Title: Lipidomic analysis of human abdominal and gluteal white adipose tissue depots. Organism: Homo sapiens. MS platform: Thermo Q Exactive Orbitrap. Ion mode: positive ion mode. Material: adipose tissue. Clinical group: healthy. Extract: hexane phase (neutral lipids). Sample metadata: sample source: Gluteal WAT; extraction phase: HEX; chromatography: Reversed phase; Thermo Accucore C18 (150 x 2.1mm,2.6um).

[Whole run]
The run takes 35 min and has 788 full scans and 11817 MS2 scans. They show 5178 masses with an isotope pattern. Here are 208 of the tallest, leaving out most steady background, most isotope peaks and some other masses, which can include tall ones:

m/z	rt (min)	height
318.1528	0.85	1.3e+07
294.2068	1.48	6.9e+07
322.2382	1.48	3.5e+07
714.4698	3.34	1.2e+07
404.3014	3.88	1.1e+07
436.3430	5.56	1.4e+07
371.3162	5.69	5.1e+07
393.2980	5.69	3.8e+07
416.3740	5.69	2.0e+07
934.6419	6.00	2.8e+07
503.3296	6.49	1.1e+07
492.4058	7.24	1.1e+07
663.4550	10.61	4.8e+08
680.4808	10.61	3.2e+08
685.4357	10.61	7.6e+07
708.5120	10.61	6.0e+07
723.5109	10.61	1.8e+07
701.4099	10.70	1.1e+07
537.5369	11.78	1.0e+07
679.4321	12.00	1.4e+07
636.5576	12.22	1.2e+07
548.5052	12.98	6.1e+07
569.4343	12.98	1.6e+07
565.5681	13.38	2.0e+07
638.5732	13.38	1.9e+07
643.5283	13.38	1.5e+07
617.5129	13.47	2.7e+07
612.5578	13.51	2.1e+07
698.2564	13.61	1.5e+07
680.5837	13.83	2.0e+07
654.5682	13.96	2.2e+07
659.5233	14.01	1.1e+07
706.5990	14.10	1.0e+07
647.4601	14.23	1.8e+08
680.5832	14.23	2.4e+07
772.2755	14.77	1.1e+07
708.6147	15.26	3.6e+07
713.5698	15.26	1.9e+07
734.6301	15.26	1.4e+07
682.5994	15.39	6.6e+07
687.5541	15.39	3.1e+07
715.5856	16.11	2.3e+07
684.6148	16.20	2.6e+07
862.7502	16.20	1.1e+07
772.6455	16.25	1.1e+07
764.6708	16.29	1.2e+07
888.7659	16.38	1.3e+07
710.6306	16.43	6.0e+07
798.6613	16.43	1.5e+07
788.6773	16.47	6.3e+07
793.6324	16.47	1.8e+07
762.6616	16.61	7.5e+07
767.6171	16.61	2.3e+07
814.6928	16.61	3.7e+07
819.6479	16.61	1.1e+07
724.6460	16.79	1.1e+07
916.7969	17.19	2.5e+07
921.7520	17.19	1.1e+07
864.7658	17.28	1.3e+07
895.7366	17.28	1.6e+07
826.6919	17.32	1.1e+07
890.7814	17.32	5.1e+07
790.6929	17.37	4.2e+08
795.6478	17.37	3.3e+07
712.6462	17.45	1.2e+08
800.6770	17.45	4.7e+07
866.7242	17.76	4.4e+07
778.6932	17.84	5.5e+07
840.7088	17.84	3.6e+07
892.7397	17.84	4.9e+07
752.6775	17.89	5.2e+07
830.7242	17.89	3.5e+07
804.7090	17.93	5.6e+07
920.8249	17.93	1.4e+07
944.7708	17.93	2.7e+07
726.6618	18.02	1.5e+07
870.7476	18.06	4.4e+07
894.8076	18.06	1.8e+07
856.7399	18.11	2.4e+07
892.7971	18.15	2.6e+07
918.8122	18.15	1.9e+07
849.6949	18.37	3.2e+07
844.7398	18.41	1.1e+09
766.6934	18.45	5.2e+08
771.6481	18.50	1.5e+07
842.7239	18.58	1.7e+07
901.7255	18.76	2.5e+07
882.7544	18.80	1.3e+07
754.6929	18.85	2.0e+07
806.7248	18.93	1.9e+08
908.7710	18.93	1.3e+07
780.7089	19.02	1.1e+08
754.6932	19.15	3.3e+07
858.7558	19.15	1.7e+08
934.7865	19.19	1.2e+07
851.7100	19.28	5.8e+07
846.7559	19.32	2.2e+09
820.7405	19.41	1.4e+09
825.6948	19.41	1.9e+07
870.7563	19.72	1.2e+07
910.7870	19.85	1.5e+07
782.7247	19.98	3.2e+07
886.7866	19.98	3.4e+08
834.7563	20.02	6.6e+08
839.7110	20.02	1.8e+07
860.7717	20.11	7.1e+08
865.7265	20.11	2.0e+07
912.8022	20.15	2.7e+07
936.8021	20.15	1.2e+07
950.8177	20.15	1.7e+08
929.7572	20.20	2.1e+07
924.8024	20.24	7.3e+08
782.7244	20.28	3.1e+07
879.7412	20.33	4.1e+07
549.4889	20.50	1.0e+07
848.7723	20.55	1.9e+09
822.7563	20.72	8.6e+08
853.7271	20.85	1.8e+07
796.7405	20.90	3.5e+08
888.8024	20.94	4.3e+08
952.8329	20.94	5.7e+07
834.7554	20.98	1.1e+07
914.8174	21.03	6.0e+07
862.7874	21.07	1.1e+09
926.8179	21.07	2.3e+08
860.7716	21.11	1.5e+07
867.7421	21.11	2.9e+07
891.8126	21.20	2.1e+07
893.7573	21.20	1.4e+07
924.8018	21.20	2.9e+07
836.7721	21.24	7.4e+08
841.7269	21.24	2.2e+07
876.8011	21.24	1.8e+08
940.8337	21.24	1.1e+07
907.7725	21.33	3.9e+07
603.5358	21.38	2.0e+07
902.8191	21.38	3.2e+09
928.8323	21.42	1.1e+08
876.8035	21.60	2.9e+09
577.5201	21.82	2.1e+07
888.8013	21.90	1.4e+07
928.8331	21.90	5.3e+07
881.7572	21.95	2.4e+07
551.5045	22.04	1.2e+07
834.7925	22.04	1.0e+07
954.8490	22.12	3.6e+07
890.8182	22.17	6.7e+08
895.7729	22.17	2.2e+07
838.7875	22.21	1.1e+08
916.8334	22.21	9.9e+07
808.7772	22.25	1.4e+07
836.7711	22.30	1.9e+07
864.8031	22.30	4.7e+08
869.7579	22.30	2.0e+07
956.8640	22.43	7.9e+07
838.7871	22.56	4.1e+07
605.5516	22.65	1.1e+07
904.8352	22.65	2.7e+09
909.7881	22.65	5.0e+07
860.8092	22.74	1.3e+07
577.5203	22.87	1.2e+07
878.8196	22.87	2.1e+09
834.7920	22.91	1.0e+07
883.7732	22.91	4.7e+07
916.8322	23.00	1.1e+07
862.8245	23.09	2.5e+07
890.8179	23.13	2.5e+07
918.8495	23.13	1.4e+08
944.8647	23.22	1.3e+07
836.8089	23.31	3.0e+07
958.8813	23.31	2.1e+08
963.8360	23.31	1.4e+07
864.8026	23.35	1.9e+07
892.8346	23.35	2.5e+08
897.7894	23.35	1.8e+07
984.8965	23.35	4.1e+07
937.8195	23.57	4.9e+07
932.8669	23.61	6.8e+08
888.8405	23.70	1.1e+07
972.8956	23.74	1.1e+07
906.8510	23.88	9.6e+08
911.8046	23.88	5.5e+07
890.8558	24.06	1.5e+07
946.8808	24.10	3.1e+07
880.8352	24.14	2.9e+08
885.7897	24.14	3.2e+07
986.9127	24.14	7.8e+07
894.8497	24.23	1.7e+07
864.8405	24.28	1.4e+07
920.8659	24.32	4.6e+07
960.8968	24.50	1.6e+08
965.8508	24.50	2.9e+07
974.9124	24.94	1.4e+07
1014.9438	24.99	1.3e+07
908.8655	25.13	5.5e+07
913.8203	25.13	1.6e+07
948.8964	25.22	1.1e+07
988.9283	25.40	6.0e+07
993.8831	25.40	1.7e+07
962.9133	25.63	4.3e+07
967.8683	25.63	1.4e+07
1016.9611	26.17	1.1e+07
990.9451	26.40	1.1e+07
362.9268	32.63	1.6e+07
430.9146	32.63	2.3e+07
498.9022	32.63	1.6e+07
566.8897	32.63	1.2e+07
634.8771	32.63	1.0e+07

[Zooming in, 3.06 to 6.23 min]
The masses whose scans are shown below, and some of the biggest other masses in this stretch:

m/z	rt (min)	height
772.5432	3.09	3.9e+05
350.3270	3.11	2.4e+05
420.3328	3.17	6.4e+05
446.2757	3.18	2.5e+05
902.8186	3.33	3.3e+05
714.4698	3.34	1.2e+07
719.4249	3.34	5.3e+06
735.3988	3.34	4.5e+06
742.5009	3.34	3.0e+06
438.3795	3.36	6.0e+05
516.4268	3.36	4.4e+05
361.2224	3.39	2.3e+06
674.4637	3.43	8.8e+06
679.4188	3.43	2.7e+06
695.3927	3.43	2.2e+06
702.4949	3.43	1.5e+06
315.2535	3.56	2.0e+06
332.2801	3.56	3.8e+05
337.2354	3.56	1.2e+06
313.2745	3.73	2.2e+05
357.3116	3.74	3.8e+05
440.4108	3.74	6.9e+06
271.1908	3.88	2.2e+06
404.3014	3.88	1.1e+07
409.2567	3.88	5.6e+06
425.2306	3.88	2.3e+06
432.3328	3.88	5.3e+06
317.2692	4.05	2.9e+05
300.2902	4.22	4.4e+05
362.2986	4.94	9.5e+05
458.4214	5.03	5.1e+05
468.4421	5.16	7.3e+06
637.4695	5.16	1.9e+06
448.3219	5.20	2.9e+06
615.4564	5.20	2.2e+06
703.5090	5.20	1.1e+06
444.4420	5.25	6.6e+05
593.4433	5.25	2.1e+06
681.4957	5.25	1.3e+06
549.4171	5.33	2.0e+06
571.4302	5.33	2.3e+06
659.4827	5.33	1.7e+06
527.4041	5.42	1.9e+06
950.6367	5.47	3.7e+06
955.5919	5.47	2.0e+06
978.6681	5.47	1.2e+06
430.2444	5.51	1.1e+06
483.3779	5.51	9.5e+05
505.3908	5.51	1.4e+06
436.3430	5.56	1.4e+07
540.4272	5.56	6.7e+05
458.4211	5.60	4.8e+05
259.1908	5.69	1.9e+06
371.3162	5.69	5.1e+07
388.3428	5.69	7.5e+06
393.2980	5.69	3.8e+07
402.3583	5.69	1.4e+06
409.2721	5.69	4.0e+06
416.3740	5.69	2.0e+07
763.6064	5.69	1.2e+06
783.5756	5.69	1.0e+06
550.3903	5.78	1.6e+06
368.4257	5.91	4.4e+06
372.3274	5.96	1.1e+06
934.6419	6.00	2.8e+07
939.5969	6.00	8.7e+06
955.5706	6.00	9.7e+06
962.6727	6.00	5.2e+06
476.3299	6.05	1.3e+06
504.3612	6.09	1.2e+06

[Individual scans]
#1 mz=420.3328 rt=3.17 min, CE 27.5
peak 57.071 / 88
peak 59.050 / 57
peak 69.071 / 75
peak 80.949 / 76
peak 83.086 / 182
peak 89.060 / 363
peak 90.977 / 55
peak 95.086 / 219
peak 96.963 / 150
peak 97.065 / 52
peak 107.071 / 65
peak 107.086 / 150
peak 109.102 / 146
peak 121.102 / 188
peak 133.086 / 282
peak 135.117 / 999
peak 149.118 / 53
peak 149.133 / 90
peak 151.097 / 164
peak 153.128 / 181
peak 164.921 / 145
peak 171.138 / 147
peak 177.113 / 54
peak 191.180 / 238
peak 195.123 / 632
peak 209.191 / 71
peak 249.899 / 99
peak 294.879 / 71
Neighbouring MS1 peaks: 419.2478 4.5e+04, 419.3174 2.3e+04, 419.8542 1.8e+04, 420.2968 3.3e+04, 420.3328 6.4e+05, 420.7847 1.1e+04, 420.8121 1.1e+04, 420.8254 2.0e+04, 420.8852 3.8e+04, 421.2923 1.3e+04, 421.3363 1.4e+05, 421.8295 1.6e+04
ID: Ion formula probably C22H46NO6+.
Peak formulas, by exact mass:
  57.071 C4H9+
  59.050 C3H7O+
  69.071 C5H9+
  83.086 C6H11+
  95.086 C7H11+
  97.065 C6H9O+
  107.071 C4H11O3+
  107.086 C8H11+
  109.102 C8H13+
  151.097 C6H15O4+
  153.128 C10H17O+
  171.138 C10H19O2+
  191.180 C14H23+
  195.123 C8H19O5+
  209.191 C14H25O+

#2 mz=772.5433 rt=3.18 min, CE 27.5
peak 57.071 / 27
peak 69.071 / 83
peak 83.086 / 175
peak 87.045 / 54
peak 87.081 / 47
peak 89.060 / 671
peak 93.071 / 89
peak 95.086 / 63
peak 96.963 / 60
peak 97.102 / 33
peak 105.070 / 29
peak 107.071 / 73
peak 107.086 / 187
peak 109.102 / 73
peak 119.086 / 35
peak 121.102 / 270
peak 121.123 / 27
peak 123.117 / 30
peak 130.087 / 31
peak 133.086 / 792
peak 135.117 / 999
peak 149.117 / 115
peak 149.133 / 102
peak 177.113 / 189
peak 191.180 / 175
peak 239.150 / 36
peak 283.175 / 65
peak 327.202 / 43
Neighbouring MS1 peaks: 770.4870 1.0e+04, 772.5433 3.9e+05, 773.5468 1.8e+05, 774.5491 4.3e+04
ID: Ion formula probably C38H78NO14+. This spectrum alone may not be enough to confirm it.
Peak formulas, by exact mass:
  69.071 C5H9+
  83.086 C6H11+
  87.045 C4H7O2+
  87.081 C5H11O+
  89.060 C4H9O2+
  93.071 C7H9+
  95.086 C7H11+
  107.071 C4H11O3+
  107.086 C8H11+
  109.102 C8H13+
  133.086 C6H13O3+
  177.113 C8H17O4+
  191.180 C14H23+

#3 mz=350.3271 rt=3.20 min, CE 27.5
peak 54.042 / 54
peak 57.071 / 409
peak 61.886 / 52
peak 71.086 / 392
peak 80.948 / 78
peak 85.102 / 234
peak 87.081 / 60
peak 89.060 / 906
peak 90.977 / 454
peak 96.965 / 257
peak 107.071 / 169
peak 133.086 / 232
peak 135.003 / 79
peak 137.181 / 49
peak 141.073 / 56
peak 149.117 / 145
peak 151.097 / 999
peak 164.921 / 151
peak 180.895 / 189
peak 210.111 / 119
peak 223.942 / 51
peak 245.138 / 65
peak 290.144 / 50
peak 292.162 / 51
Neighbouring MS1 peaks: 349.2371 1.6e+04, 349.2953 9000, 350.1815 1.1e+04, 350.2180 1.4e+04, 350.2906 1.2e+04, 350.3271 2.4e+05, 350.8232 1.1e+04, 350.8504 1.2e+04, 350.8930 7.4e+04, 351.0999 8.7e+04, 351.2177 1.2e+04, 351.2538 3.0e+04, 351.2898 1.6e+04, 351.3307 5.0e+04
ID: Tentatively 2-[2-(2-tridecoxyethoxy)ethoxy]ethanol, CCCCCCCCCCCCCOCCOCCOCCO or a related isomer (C19H40O4, [M+NH4]+).
Peak formulas, by exact mass:
  57.071 C4H9+
  71.086 C5H11+
  85.102 C6H13+
  87.081 C5H11O+
  107.071 C4H11O3+
  151.097 C6H15O4+ (C13H29N lost)

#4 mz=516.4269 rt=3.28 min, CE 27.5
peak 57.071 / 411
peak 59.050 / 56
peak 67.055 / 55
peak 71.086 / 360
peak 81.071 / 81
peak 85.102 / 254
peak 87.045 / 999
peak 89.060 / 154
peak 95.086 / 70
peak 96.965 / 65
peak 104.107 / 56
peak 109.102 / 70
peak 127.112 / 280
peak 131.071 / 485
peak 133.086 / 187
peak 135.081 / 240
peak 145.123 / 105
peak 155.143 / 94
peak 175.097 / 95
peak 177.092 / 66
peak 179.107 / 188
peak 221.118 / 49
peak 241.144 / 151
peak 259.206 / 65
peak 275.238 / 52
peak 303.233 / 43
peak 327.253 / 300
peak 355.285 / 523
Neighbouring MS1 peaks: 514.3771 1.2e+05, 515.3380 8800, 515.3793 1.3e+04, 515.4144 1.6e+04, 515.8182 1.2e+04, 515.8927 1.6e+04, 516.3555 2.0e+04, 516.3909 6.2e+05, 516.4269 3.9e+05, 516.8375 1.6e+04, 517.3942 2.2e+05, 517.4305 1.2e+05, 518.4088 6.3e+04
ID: Ion C29H58NO6+, likely [M+NH4]+ of C29H54O6; structure open. Class: Glycerolipids.
Peak formulas, by exact mass:
  57.071 C4H9+
  59.050 C3H7O+
  67.055 C5H7+
  71.086 C5H11+
  81.071 C6H9+
  85.102 C6H13+
  87.045 C4H7O2+
  95.086 C7H11+
  109.102 C8H13+
  127.112 C8H15O+
  131.071 C6H11O3+
  135.081 C9H11O+
  145.123 C8H17O2+
  155.143 C10H19O+
  175.097 C8H15O4+
  177.092 C11H13O2+
  179.107 C11H15O2+
  221.118 C13H17O3+
  241.144 C13H21O4+
  259.206 C18H27O+
  275.238 C19H31O+
  327.253 C19H35O4+ (C10H23NO2 lost)
  355.285 C21H39O4+ (C8H19NO2 lost)

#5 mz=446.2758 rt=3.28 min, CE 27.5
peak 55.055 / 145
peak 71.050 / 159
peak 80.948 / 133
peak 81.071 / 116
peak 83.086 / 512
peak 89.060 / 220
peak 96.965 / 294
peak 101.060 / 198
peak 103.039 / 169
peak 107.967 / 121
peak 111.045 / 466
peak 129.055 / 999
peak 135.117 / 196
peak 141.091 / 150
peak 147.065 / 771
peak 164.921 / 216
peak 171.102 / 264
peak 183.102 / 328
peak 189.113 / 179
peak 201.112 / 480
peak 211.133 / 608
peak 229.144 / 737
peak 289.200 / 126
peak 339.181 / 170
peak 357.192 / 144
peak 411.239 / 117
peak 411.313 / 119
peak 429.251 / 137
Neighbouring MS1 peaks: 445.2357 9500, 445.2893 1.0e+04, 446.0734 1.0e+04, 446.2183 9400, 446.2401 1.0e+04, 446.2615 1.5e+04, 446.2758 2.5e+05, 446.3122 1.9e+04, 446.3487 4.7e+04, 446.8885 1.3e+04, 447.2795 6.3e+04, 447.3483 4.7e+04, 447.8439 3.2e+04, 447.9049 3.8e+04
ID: Ion C22H40NO8+, likely [M+NH4]+ of C22H36O8; structure open.
Candidates for C22H36O8 [M+NH4]+, with the chance of each:
  O=C1CCCCC(=O)OCCCCOC(=O)CCCCC(=O)OCCCCCCO1 (in silico) (0.09)
  CC1(C)COC(=O)CCCCC(=O)OCC(C)(C)COC(=O)CCCCC(=O)OC1 (0.04)
  O=C1CCCCCCC(=O)OCCCCOC(=O)CCCCC(=O)OCCCCO1 (in silico) (0.03)
  not listed (0.84)
Peak formulas, by exact mass:
  55.055 C4H7+
  71.050 C4H7O+
  81.071 C6H9+
  83.086 C6H11+
  89.060 C4H9O2+
  101.060 C5H9O2+
  103.039 C4H7O3+
  111.045 C6H7O2+
  129.055 C6H9O3+
  141.091 C8H13O2+
  147.065 C6H11O4+
  171.102 C9H15O3+
  183.102 C10H15O3+
  189.113 C9H17O4+
  201.112 C10H17O4+
  211.133 C12H19O3+
  229.144 C12H21O4+
  357.192 C18H29O7+ (C4H11NO lost)
  411.239 C22H35O7+ (H2O + NH3 lost)
  429.251 C22H37O8+ (NH3 lost)

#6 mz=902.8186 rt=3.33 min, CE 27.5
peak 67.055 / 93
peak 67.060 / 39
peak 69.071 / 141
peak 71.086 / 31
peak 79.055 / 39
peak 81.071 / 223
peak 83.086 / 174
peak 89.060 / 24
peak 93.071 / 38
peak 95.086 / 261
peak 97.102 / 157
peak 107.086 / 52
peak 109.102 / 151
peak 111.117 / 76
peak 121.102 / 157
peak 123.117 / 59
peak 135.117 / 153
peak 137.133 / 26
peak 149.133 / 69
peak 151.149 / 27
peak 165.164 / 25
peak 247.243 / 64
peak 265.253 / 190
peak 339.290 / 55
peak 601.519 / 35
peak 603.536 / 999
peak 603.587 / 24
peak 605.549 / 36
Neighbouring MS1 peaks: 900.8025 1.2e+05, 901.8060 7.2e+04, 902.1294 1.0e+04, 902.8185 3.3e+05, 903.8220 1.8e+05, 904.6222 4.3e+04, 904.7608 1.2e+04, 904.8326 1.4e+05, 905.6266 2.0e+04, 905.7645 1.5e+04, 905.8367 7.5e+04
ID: Lipid: TG 54:3 (C57H104O6, [M+NH4]+).
Peak formulas, by exact mass:
  67.055 C5H7+
  69.071 C5H9+
  81.071 C6H9+
  83.086 C6H11+
  95.086 C7H11+
  97.102 C7H13+
  107.086 C8H11+
  109.102 C8H13+
  111.117 C8H15+
  247.243 C18H31+
  265.253 C18H33O+
  339.290 C21H39O3+
  603.536 C39H71O4+

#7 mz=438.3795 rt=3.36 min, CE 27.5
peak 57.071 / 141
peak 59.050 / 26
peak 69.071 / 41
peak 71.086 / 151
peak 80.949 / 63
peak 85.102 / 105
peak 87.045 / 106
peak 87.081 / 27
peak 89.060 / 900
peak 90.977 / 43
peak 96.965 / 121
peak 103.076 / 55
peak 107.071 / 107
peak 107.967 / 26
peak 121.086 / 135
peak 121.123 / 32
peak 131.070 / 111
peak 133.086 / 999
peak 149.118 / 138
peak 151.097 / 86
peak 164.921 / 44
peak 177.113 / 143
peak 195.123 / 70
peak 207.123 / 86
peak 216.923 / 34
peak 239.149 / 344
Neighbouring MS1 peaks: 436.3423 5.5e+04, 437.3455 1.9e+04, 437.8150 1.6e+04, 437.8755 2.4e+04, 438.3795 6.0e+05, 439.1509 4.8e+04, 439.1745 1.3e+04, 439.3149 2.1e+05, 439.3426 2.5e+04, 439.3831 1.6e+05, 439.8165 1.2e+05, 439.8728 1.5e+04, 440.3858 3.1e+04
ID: Ion C23H52NO6+, likely [M+NH4]+ of C23H48O6; structure open. Class: Organooxygen compounds.
Peak formulas, by exact mass:
  57.071 C4H9+
  69.071 C5H9+
  71.086 C5H11+
  85.102 C6H13+
  87.045 C4H7O2+
  103.076 C5H11O2+
  107.071 C4H11O3+
  131.070 C6H11O3+
  151.097 C6H15O4+
  195.123 C8H19O5+
  207.123 C9H19O5+
  239.149 C10H23O6+ (C13H29N lost)

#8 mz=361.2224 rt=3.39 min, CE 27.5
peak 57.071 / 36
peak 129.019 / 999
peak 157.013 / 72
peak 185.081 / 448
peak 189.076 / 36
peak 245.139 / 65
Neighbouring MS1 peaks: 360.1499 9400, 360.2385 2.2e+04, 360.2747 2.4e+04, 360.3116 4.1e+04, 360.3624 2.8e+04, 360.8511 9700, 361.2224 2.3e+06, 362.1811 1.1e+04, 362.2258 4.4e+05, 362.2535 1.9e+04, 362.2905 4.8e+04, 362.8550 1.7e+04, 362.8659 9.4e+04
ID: Putatively Tributyl citrate (C18H32O7, [M+H]+): CCCCOC(=O)CC(O)(CC(=O)OCCCC)C(=O)OCCCC.
Peak formulas, by exact mass:
  57.071 C4H9+ from *CCCC
  129.019 C5H5O4+
  157.013 C6H5O5+
  185.081 C9H13O4+ (C9H20O3 lost)

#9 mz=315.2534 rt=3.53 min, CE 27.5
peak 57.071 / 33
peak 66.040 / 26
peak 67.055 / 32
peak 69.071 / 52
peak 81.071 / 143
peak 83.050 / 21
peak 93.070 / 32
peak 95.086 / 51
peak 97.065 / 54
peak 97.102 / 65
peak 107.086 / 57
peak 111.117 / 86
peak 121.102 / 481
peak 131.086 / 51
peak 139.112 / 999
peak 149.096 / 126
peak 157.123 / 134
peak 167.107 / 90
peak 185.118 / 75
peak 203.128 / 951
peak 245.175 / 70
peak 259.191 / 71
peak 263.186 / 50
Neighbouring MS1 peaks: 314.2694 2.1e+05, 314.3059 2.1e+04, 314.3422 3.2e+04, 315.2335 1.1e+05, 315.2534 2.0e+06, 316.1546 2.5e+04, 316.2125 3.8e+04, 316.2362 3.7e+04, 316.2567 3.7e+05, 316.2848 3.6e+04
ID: Neutral formula C18H34O4 ([M+H]+); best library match Dibutyl sebacate, SMILES CCCCOC(=O)CCCCCCCCC(=O)OCCCC. (Lipids and lipid-like molecules > Fatty Acyls).
Peak formulas, by exact mass:
  57.071 C4H9+ from *CCCC
  67.055 C5H7+
  69.071 C5H9+
  81.071 C6H9+
  83.050 C5H7O+
  93.070 C7H9+
  95.086 C7H11+
  97.065 C6H9O+
  97.102 C7H13+
  107.086 C8H11+
  111.117 C8H15+
  131.086 C10H11+
  139.112 C9H15O+ (C9H20O3 lost)
  149.096 C10H13O+
  157.123 C9H17O2+ from *CCCCC(=O)OCCCC
  167.107 C10H15O2+
  185.118 C10H17O3+ (C8H18O lost)
  203.128 C10H19O4+ (C8H16 lost)
  259.191 C14H27O4+ from *OC(=O)CCCCCCCCC(=O)OCCCC

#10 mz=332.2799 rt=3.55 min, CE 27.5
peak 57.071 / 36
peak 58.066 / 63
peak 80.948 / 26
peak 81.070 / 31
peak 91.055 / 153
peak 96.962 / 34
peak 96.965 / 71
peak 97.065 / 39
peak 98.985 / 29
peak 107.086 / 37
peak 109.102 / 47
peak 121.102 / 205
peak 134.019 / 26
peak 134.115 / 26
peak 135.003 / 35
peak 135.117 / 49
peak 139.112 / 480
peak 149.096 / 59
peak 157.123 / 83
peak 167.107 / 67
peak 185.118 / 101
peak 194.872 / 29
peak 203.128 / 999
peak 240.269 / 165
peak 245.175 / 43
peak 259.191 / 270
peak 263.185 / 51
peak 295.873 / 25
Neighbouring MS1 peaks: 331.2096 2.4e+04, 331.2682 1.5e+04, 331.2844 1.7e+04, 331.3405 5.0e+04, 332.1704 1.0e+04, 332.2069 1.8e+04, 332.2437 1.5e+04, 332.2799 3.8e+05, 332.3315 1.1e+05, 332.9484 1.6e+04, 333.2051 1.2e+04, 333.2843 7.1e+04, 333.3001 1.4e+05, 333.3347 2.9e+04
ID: Comes out with scan 9, and the two masses fit one molecule, C18H34O4, as [M+H]+ there and [M+NH4]+ here. The ion is then C18H38NO4+.
Peak formulas, by exact mass:
  91.055 C7H7+
  109.102 C8H13+
  139.112 C9H15O+
  149.096 C10H13O+
  157.123 C9H17O2+ (C9H21NO2 lost)
  167.107 C10H15O2+
  203.128 C10H19O4+ (C8H19N lost)
  240.269 C16H34N+ (C2H4O4 lost)
  259.191 C14H27O4+ (C4H11N lost)

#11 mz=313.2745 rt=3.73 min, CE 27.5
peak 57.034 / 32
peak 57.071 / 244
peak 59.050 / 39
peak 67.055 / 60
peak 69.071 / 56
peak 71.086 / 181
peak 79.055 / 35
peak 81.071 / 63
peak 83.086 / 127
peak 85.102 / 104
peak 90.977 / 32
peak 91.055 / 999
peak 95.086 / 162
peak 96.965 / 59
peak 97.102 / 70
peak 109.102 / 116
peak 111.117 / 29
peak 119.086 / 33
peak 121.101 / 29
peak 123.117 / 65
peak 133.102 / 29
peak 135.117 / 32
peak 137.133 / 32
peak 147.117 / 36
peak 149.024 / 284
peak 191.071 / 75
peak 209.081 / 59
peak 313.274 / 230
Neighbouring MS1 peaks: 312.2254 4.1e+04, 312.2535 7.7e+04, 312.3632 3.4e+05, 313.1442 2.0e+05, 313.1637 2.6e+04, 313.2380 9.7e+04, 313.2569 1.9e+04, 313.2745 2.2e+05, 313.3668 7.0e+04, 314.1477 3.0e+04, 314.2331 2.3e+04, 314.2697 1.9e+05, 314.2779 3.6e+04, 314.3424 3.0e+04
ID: A weak lead: MG 16:0, C19H38O4, [M+H-H2O]+. The spectrum may be mixed.
Peak formulas, by exact mass:
  57.071 C4H9+
  67.055 C5H7+
  69.071 C5H9+
  71.086 C5H11+
  81.071 C6H9+
  83.086 C6H11+
  85.102 C6H13+
  91.055 C7H7+
  95.086 C7H11+
  97.102 C7H13+
  109.102 C8H13+
  313.274 C19H37O3+ (precursor)

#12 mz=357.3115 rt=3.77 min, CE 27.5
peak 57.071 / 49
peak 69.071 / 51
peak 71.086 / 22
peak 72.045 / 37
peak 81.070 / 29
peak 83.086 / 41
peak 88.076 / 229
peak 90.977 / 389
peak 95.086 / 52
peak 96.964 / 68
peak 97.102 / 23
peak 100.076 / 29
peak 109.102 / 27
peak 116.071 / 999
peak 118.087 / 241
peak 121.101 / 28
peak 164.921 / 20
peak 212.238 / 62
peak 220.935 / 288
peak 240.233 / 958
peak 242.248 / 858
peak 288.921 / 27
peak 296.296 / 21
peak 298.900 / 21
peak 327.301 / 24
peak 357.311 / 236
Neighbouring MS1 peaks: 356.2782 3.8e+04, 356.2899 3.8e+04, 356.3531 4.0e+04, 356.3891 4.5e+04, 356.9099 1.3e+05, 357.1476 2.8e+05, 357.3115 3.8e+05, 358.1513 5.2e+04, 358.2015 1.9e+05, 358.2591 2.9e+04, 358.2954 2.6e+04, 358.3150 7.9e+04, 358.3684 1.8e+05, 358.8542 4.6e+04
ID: The ion is C20H41N2O3+.
Peak formulas, by exact mass:
  57.071 C4H9+
  69.071 C5H9+
  83.086 C6H11+
  88.076 C4H10NO+
  95.086 C7H11+
  116.071 C5H10NO2+
  118.087 C5H12NO2+
  212.238 C14H30N+ (C6H11NO3 lost)
  240.233 C15H30NO+ (C5H11NO2 lost)
  242.248 C15H32NO+ (C5H9NO2 lost)
  357.311 C20H41N2O3+ (precursor)

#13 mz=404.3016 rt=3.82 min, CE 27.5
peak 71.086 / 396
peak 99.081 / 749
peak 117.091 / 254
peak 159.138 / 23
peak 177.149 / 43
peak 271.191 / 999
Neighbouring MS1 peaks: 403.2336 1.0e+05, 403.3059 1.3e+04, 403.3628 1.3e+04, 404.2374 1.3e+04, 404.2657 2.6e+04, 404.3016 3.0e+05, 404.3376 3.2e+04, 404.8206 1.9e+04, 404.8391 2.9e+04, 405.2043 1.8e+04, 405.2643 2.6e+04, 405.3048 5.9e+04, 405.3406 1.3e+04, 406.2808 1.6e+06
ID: The ion is C21H42NO6+.
Peak formulas, by exact mass:
  71.086 C5H11+
  99.081 C6H11O+
  117.091 C6H13O2+
  177.149 C9H21O3+
  271.191 C15H27O4+ (C6H15NO2 lost)

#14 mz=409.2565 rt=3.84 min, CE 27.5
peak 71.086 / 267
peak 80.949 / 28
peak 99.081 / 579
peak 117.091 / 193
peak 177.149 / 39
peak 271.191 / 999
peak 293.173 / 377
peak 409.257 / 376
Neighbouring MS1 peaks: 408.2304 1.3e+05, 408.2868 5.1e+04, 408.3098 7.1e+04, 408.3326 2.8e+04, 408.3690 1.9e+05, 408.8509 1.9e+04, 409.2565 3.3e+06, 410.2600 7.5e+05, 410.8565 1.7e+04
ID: Elutes with scan 13, and the two masses fit one molecule, C21H38O6, as [M+NH4]+ there and [M+Na]+ here. [M+Na]+ of C21H38O6, probably Tricaproin (C6:0), CCCCCC(=O)OCC(COC(=O)CCCCC)OC(=O)CCCCC. Class: Glycerolipids.
Candidates for C21H38O6 [M+Na]+, with the chance of each:
  Tricaproin (C6:0), CCCCCC(=O)OCC(COC(=O)CCCCC)OC(=O)CCCCC (0.71)
  2,3-bis(2-methylpentanoyloxy)propyl 2-methylpentanoate, CCCC(C)C(=O)OCC(COC(=O)C(C)CCC)OC(=O)C(C)CCC (0.04)
  2,3-bis(2-ethylbutanoyloxy)propyl 2-ethylbutanoate, CCC(CC)C(=O)OCC(COC(=O)C(CC)CC)OC(=O)C(CC)CC (0.04)
  not listed (0.21)
Peak formulas, by exact mass:
  71.086 C5H11+ from *CCCCC
  99.081 C6H11O+ from *C(=O)CCCCC
  117.091 C6H13O2+ from *OC(=O)CCCCC
  271.191 C15H27O4+ (C6H11NaO2 lost)
  293.173 C15H26NaO4+ (C6H12O2 lost)
  409.257 C21H38NaO6+ (precursor)

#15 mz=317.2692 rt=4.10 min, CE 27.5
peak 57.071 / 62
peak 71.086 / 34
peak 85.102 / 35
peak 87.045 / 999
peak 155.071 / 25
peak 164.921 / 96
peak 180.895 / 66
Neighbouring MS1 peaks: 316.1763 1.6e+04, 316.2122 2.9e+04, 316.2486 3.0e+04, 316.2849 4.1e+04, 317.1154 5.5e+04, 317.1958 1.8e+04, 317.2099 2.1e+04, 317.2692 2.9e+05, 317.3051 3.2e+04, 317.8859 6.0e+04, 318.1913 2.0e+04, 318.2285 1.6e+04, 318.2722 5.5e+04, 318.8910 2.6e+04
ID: Ion C18H37O4+, likely [M+H]+ of C18H36O4; structure open.
Peak formulas, by exact mass:
  57.071 C4H9+
  87.045 C4H7O2+

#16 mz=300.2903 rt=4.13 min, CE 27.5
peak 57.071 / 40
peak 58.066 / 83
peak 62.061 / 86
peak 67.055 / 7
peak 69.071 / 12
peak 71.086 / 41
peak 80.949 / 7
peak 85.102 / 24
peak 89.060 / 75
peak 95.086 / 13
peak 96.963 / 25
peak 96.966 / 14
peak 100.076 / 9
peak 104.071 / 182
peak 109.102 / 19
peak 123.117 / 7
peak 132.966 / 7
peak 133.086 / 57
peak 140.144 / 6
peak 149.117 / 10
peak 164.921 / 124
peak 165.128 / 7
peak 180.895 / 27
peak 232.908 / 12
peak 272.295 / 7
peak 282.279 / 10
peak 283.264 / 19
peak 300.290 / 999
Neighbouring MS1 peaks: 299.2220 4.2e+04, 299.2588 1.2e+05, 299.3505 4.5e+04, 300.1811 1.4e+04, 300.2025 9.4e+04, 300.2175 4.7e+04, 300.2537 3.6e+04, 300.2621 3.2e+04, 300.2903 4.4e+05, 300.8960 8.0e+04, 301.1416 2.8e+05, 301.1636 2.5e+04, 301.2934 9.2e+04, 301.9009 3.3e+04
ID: Level 3: NAE 16:0 | C18H37NO2 | [M+H]+.
Peak formulas, by exact mass:
  57.071 C4H9+
  58.066 C3H8N+
  62.061 C2H8NO+
  69.071 C5H9+
  71.086 C5H11+
  85.102 C6H13+
  95.086 C7H11+
  100.076 C5H10NO+
  104.071 C4H10NO2+ (C14H28 lost)
  109.102 C8H13+
  283.264 C18H35O2+ (NH3 lost)
  300.290 C18H38NO2+ (precursor)

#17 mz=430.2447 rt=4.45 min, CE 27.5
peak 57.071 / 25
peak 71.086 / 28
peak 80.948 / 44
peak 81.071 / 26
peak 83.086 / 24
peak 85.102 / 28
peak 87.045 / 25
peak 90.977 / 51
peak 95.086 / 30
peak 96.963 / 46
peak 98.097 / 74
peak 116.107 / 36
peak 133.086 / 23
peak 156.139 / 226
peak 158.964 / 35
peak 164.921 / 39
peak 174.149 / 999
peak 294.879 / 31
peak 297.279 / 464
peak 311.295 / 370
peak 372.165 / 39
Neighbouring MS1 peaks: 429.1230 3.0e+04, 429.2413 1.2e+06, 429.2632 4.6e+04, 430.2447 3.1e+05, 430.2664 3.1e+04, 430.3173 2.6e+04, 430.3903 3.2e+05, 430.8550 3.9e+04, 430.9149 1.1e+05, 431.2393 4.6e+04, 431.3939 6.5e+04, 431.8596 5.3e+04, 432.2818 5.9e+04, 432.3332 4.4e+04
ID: Ion formula probably C21H36NO8+. This spectrum alone may not be enough to confirm it. The spectrum may be mixed.
Peak formulas, by exact mass:
  156.139 C9H18NO+
  174.149 C9H20NO2+

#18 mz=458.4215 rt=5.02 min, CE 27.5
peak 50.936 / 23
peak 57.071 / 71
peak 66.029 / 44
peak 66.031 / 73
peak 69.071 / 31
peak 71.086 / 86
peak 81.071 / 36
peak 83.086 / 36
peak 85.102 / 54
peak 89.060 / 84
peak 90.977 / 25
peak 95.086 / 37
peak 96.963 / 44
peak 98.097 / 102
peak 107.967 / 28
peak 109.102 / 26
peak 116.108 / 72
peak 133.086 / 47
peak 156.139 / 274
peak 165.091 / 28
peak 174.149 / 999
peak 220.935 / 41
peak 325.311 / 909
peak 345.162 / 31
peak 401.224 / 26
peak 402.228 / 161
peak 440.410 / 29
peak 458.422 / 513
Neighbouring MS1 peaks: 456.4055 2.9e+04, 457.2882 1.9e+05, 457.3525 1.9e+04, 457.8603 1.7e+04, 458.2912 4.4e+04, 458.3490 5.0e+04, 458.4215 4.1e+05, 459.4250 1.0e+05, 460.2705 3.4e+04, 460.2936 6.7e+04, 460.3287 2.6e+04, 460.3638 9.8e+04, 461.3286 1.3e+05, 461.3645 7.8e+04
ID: The ion is C27H56NO4+.
Peak formulas, by exact mass:
  57.071 C4H9+
  71.086 C5H11+
  85.102 C6H13+
  98.097 C6H12N+
  116.108 C6H14NO+
  156.139 C9H18NO+
  174.149 C9H20NO2+
  325.311 C21H41O2+ (C6H15NO2 lost)
  458.422 C27H56NO4+ (precursor)

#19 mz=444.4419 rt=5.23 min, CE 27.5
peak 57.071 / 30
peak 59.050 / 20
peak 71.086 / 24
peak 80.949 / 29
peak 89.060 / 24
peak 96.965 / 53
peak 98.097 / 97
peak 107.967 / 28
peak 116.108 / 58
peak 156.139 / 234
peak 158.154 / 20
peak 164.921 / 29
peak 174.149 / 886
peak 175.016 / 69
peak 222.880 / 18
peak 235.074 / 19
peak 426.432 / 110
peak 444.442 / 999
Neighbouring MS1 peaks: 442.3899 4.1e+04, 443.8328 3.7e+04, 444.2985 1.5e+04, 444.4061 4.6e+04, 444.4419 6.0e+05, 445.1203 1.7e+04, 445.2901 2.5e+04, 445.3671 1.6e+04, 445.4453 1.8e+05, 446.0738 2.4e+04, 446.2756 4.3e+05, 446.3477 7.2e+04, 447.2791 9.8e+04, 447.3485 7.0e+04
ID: Ion C27H58NO3+, likely [M+H]+ of C27H57NO3; structure open.
Candidates for C27H57NO3 [M+H]+, with the chance of each:
  CCCCCCCCCCCCCCCCCCOC(C)CN(CC(C)O)CC(C)O (in silico) (0.10)
  not listed (0.90)
Peak formulas, by exact mass:
  98.097 C6H12N+
  116.108 C6H14NO+
  156.139 C9H18NO+
  174.149 C9H20NO2+
  426.432 C27H56NO2+ (H2O lost)
  444.442 C27H58NO3+ (precursor)

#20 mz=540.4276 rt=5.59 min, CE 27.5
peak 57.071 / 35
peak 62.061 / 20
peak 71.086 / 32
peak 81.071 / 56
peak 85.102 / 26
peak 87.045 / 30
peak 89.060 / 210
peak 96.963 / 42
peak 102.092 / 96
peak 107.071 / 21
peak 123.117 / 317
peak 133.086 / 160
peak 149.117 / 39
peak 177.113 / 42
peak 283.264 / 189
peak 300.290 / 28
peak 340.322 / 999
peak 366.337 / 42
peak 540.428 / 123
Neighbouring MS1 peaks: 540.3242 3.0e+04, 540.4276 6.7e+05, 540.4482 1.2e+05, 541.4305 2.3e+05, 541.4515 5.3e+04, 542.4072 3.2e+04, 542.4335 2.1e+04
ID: Ion C31H58NO6+, likely [M+H]+ of C31H57NO6; structure open.
Candidates for C31H57NO6 [M+H]+, with the chance of each:
  CCCCCCCCCCCCCCCC(=O)OCCN1C(C)(C)CC(OC(=O)CCC(=O)O)CC1(C)C (in silico) (0.23)
  not listed (0.77)
Peak formulas, by exact mass:
  81.071 C6H9+
  102.092 C5H12NO+
  283.264 C18H35O2+
  340.322 C21H42NO2+
  540.428 C31H58NO6+ (precursor)

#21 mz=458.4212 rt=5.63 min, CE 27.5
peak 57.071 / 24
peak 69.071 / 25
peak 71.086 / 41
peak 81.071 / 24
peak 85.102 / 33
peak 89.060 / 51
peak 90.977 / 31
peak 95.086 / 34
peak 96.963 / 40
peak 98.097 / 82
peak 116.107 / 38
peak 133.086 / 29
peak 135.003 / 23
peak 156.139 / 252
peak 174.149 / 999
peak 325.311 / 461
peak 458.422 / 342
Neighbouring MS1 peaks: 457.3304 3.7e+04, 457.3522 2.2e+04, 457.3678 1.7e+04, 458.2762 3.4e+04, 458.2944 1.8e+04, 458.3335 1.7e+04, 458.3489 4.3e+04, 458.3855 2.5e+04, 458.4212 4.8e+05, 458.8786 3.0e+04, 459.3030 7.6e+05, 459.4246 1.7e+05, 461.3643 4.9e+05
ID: The ion is C27H56NO4+. Class: Fatty Acyls.
Peak formulas, by exact mass:
  71.086 C5H11+
  98.097 C6H12N+
  156.139 C9H18NO+
  174.149 C9H20NO2+
  325.311 C21H41O2+ (C6H15NO2 lost)
  458.422 C27H56NO4+ (precursor)

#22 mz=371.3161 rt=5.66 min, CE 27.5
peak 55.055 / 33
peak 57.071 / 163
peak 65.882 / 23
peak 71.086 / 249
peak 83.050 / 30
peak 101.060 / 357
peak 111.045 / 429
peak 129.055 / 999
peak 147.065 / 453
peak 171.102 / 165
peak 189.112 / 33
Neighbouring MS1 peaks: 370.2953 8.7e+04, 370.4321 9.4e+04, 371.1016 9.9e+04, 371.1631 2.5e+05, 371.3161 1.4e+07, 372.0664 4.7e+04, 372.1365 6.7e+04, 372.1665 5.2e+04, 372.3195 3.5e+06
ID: Level 2: Di(2-ethylhexyl) adipate | C22H42O4 | [M+H]+ | CCCCC(CC)COC(=O)CCCCC(=O)OCC(CC)CCCC. Belongs to Fatty Acyls.
Peak formulas, by exact mass:
  55.055 C4H7+
  57.071 C4H9+ from *CCCC
  71.086 C5H11+
  83.050 C5H7O+
  101.060 C5H9O2+
  111.045 C6H7O2+
  129.055 C6H9O3+
  147.065 C6H11O4+

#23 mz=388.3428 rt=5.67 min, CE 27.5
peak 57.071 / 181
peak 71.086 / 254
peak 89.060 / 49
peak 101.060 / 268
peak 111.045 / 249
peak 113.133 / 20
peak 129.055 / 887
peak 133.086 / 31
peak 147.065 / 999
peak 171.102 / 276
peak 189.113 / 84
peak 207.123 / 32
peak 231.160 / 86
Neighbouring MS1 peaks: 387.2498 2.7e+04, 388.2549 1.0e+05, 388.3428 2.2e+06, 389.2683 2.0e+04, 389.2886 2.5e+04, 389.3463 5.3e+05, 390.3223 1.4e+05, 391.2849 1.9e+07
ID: Elutes with scan 22, and the two masses fit one molecule, C22H42O4, as [M+H]+ there and [M+NH4]+ here. So this ion is probably C22H46NO4+.
Peak formulas, by exact mass:
  57.071 C4H9+
  71.086 C5H11+
  101.060 C5H9O2+
  111.045 C6H7O2+
  129.055 C6H9O3+
  147.065 C6H11O4+
  171.102 C9H15O3+
  189.113 C9H17O4+ (C13H29N lost)
  231.160 C12H23O4+ (C10H23N lost)

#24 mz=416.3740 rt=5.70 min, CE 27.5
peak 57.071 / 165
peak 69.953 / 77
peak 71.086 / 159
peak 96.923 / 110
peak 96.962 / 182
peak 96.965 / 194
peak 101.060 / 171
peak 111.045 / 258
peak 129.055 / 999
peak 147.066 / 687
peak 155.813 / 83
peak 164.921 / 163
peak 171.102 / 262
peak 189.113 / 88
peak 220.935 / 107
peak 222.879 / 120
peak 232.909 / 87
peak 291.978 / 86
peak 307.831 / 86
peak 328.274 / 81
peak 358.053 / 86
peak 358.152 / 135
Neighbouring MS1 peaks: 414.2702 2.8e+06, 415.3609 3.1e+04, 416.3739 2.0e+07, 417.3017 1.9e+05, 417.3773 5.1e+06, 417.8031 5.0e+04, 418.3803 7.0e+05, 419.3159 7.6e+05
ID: Ion C24H50NO4+, likely [M+NH4]+ of C24H46O4; structure open.
Candidates for C24H46O4 [M+NH4]+, with the chance of each:
  1-O-pentadecyl 6-O-propan-2-yl hexanedioate, CCCCCCCCCCCCCCCOC(=O)CCCCC(=O)OC(C)C (0.16)
  bis(2-ethylheptyl) hexanedioate, CCCCCC(CC)COC(=O)CCCCC(=O)OCC(CC)CCCCC (in silico) (0.03)
  not listed (0.81)
Peak formulas, by exact mass:
  57.071 C4H9+
  71.086 C5H11+
  101.060 C5H9O2+
  111.045 C6H7O2+
  129.055 C6H9O3+
  147.066 C6H11O4+
  171.102 C9H15O3+
  189.113 C9H17O4+

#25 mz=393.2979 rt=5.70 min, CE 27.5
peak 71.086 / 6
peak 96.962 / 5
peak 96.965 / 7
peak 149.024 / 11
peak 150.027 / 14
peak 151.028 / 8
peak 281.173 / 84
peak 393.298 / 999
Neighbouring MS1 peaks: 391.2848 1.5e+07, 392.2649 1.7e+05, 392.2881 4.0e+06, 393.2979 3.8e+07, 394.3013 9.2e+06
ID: Comes out with scan 22, and together they fit one molecule, C22H42O4, as [M+H]+ there and [M+Na]+ here. [M+Na]+ of Di(2-ethylhexyl) adipate (C22H42O4); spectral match. CCCCC(CC)COC(=O)CCCCC(=O)OCC(CC)CCCC.
Peak formulas, by exact mass:
  71.086 C5H11+
  281.173 C14H26NaO4+ (C8H16 lost)
  393.298 C22H42NaO4+ (precursor)

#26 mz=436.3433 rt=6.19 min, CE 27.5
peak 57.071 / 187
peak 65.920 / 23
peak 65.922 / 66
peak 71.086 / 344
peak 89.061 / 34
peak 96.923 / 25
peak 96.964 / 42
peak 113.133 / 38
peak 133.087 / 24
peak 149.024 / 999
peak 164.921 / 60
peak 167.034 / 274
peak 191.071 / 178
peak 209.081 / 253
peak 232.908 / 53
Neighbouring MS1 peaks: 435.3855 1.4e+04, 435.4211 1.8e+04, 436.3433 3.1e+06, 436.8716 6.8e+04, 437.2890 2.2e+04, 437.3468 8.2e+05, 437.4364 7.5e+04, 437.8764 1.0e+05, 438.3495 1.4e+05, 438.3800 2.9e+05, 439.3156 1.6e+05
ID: Tentatively Diisononyl phthalate, CC(C)CCCCCCOC(=O)c1ccccc1C(=O)OCCCCCCC(C)C or a related isomer (C26H42O4, [M+NH4]+). Class: Benzene and substituted derivatives.
Candidates for C26H42O4 [M+NH4]+, with the chance of each:
  Diisononyl phthalate, CC(C)CCCCCCOC(=O)c1ccccc1C(=O)OCCCCCCC(C)C (0.27)
  3-O-pentadecyl 1-O-propyl benzene-1,3-dicarboxylate, CCCCCCCCCCCCCCCOC(=O)c1cccc(C(=O)OCCC)c1 (0.03)
  Dinonyl phthalate, CCCCCCCCCOC(=O)c1ccccc1C(=O)OCCCCCCCCC (0.03)
  Octyl decyl phthalate, CCCCCCCCCCOC(=O)c1ccccc1C(=O)OCCCCCCCC (0.03)
  not listed (0.64)
Peak formulas, by exact mass:
  57.071 C4H9+
  71.086 C5H11+
  149.024 C8H5O3+
  167.034 C8H7O4+
  191.071 C11H11O3+
  209.081 C11H13O4+

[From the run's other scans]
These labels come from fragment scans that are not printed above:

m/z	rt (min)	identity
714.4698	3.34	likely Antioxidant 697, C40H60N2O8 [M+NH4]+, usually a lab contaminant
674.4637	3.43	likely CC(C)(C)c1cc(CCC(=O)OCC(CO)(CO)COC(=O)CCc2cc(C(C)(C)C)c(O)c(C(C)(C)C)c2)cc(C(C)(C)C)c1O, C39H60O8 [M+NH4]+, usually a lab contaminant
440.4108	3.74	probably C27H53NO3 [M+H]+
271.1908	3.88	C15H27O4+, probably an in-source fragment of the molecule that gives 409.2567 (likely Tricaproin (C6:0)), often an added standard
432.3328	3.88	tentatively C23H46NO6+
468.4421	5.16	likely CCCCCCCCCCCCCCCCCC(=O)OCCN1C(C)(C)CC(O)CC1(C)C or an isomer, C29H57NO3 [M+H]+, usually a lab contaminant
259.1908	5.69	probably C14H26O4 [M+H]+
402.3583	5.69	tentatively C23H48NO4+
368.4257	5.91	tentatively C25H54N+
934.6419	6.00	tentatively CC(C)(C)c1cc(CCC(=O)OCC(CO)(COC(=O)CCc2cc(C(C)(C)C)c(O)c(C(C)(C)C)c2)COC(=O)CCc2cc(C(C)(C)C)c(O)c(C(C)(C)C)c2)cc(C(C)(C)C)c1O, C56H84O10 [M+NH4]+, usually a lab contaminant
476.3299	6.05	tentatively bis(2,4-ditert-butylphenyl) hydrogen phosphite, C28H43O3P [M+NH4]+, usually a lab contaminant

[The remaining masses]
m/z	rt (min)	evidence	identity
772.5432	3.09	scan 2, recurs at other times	tentatively C38H78NO14+ (perhaps background, or a peak's tail)
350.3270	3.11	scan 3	tentatively 2-[2-(2-tridecoxyethoxy)ethoxy]ethanol or an isomer, C19H40O4 [M+NH4]+, usually a lab contaminant
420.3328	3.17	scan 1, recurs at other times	tentatively C22H46NO6+ (perhaps background, or a peak's tail)
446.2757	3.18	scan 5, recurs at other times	probably C22H36O8 [M+NH4]+ (perhaps background, or a peak's tail)
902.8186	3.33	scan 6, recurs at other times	TG 54:3, C57H104O6 [M+NH4]+ (perhaps background, or a peak's tail)
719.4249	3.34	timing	probably [M+Na]+ of the molecule that gives 714.4698 (likely Antioxidant 697), usually a lab contaminant
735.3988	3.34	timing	probably [M+K]+ of the molecule that gives 714.4698 (likely Antioxidant 697), usually a lab contaminant
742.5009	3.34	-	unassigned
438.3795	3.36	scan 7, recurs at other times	probably C23H48O6 [M+NH4]+ (perhaps background, or a peak's tail)
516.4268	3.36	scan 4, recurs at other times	probably C29H54O6 [M+NH4]+ (perhaps background, or a peak's tail)
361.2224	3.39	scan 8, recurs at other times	putatively Tributyl citrate, C18H32O7 [M+H]+, usually a lab contaminant (perhaps background, or a peak's tail)
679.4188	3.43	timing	probably [M+Na]+ of the molecule that gives 674.4637 (C39H60O8), usually a lab contaminant
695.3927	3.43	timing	probably [M+K]+ of the molecule that gives 674.4637 (C39H60O8), usually a lab contaminant
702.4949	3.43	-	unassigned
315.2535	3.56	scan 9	putatively Dibutyl sebacate, C18H34O4 [M+H]+, usually a lab contaminant
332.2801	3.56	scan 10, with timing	probably [M+NH4]+ of the molecule that gives 315.2535 (putatively Dibutyl sebacate), usually a lab contaminant
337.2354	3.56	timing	probably [M+Na]+ of the molecule that gives 315.2535 (putatively Dibutyl sebacate), usually a lab contaminant
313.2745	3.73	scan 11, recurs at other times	tentatively MG 16:0, C19H38O4 [M+H-H2O]+ (the spectrum may be mixed) (perhaps background, or a peak's tail)
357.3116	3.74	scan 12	C20H41N2O3+
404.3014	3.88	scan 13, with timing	probably [M+NH4]+ of the molecule that gives 409.2567 (likely Tricaproin (C6:0)), often an added standard
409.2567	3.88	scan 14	likely Tricaproin (C6:0), C21H38O6 [M+Na]+, often an added standard
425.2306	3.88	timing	probably [M+K]+ of the molecule that gives 409.2567 (likely Tricaproin (C6:0)), often an added standard
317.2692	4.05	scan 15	probably C18H36O4 [M+H]+
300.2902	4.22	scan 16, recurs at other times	NAE 16:0, C18H37NO2 [M+H]+ (perhaps background, or a peak's tail)
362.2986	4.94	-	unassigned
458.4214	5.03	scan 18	C27H56NO4+
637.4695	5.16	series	probably a PEG-type polymer or detergent, in a series 44.026 Da apart in neutral mass
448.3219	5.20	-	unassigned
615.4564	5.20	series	probably a PEG-type polymer or detergent, in a series 44.026 Da apart in neutral mass
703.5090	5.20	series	probably a PEG-type polymer or detergent, in a series 44.026 Da apart in neutral mass
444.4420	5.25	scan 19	probably C27H57NO3 [M+H]+
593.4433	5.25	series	probably a PEG-type polymer or detergent, in a series 44.026 Da apart in neutral mass
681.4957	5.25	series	probably a PEG-type polymer or detergent, in a series 44.026 Da apart in neutral mass
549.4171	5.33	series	probably a PEG-type polymer or detergent, in a series 44.026 Da apart in neutral mass
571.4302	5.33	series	probably a PEG-type polymer or detergent, in a series 44.026 Da apart in neutral mass
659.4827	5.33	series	probably a PEG-type polymer or detergent, in a series 44.026 Da apart in neutral mass
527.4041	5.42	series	probably a PEG-type polymer or detergent, in a series 44.026 Da apart in neutral mass
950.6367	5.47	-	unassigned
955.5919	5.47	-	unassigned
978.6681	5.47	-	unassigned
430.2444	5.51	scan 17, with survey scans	probably an isotope peak of 429.2410, and not the ion that its scan alone suggests
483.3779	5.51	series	probably a PEG-type polymer or detergent, in a series 44.026 Da apart in neutral mass
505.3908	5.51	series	probably a PEG-type polymer or detergent, in a series 44.026 Da apart in neutral mass
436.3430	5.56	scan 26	tentatively Diisononyl phthalate or an isomer, C26H42O4 [M+NH4]+, usually a lab contaminant
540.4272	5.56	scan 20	probably C31H57NO6 [M+H]+
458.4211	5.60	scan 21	C27H56NO4+
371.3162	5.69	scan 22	putatively Di(2-ethylhexyl) adipate, C22H42O4 [M+H]+, usually a lab contaminant
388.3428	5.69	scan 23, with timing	probably [M+NH4]+ of the molecule that gives 371.3162 (putatively Di(2-ethylhexyl) adipate), usually a lab contaminant
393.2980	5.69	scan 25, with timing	probably [M+Na]+ of the molecule that gives 371.3162 (putatively Di(2-ethylhexyl) adipate), usually a lab contaminant
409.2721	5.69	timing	probably [M+K]+ of the molecule that gives 371.3162 (putatively Di(2-ethylhexyl) adipate), usually a lab contaminant
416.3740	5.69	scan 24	probably C24H46O4 [M+NH4]+
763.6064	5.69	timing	probably [2M+Na]+ of the molecule that gives 371.3162 (putatively Di(2-ethylhexyl) adipate), usually a lab contaminant
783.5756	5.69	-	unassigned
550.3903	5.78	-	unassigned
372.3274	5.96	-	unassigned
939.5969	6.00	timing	probably [M+Na]+ of the molecule that gives 934.6419 (C56H84O10), usually a lab contaminant
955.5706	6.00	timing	probably [M+K]+ of the molecule that gives 934.6419 (C56H84O10), usually a lab contaminant
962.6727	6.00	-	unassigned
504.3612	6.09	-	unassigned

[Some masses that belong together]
- At 3.34 min, 3 masses probably come from one molecule, likely Antioxidant 697 (C40H60N2O8), usually a lab contaminant: 714.4698 [M+NH4]+, 719.4249 [M+Na]+ and 735.3988 [M+K]+.
- At 3.43 min, 3 masses probably come from one molecule, likely CC(C)(C)c1cc(CCC(=O)OCC(CO)(CO)COC(=O)CCc2cc(C(C)(C)C)c(O)c(C(C)(C)C)c2)cc(C(C)(C)C)c1O (C39H60O8), usually a lab contaminant: 674.4637 [M+NH4]+, 679.4188 [M+Na]+ and 695.3927 [M+K]+.
- At 3.56 min, 3 masses probably come from one molecule, putatively Dibutyl sebacate (C18H34O4), usually a lab contaminant: 315.2535 [M+H]+, 337.2354 [M+Na]+ and 332.2801 [M+NH4]+.
- At 3.88 min, 4 masses probably come from one molecule, likely Tricaproin (C6:0) (C21H38O6), often an added standard: 409.2567 [M+Na]+, 404.3014 [M+NH4]+, 425.2306 [M+K]+ and 271.1908 fragment.
- At 5.69 min, 5 masses probably come from one molecule, putatively Di(2-ethylhexyl) adipate (C22H42O4), usually a lab contaminant: 371.3162 [M+H]+, 393.2980 [M+Na]+, 388.3428 [M+NH4]+, 409.2721 [M+K]+ and 763.6064 [2M+Na]+.
- At 6.00 min, 3 masses probably come from one molecule, tentatively CC(C)(C)c1cc(CCC(=O)OCC(CO)(COC(=O)CCc2cc(C(C)(C)C)c(O)c(C(C)(C)C)c2)COC(=O)CCc2cc(C(C)(C)C)c(O)c(C(C)(C)C)c2)cc(C(C)(C)C)c1O (C56H84O10), usually a lab contaminant: 934.6419 [M+NH4]+, 939.5969 [M+Na]+ and 955.5706 [M+K]+.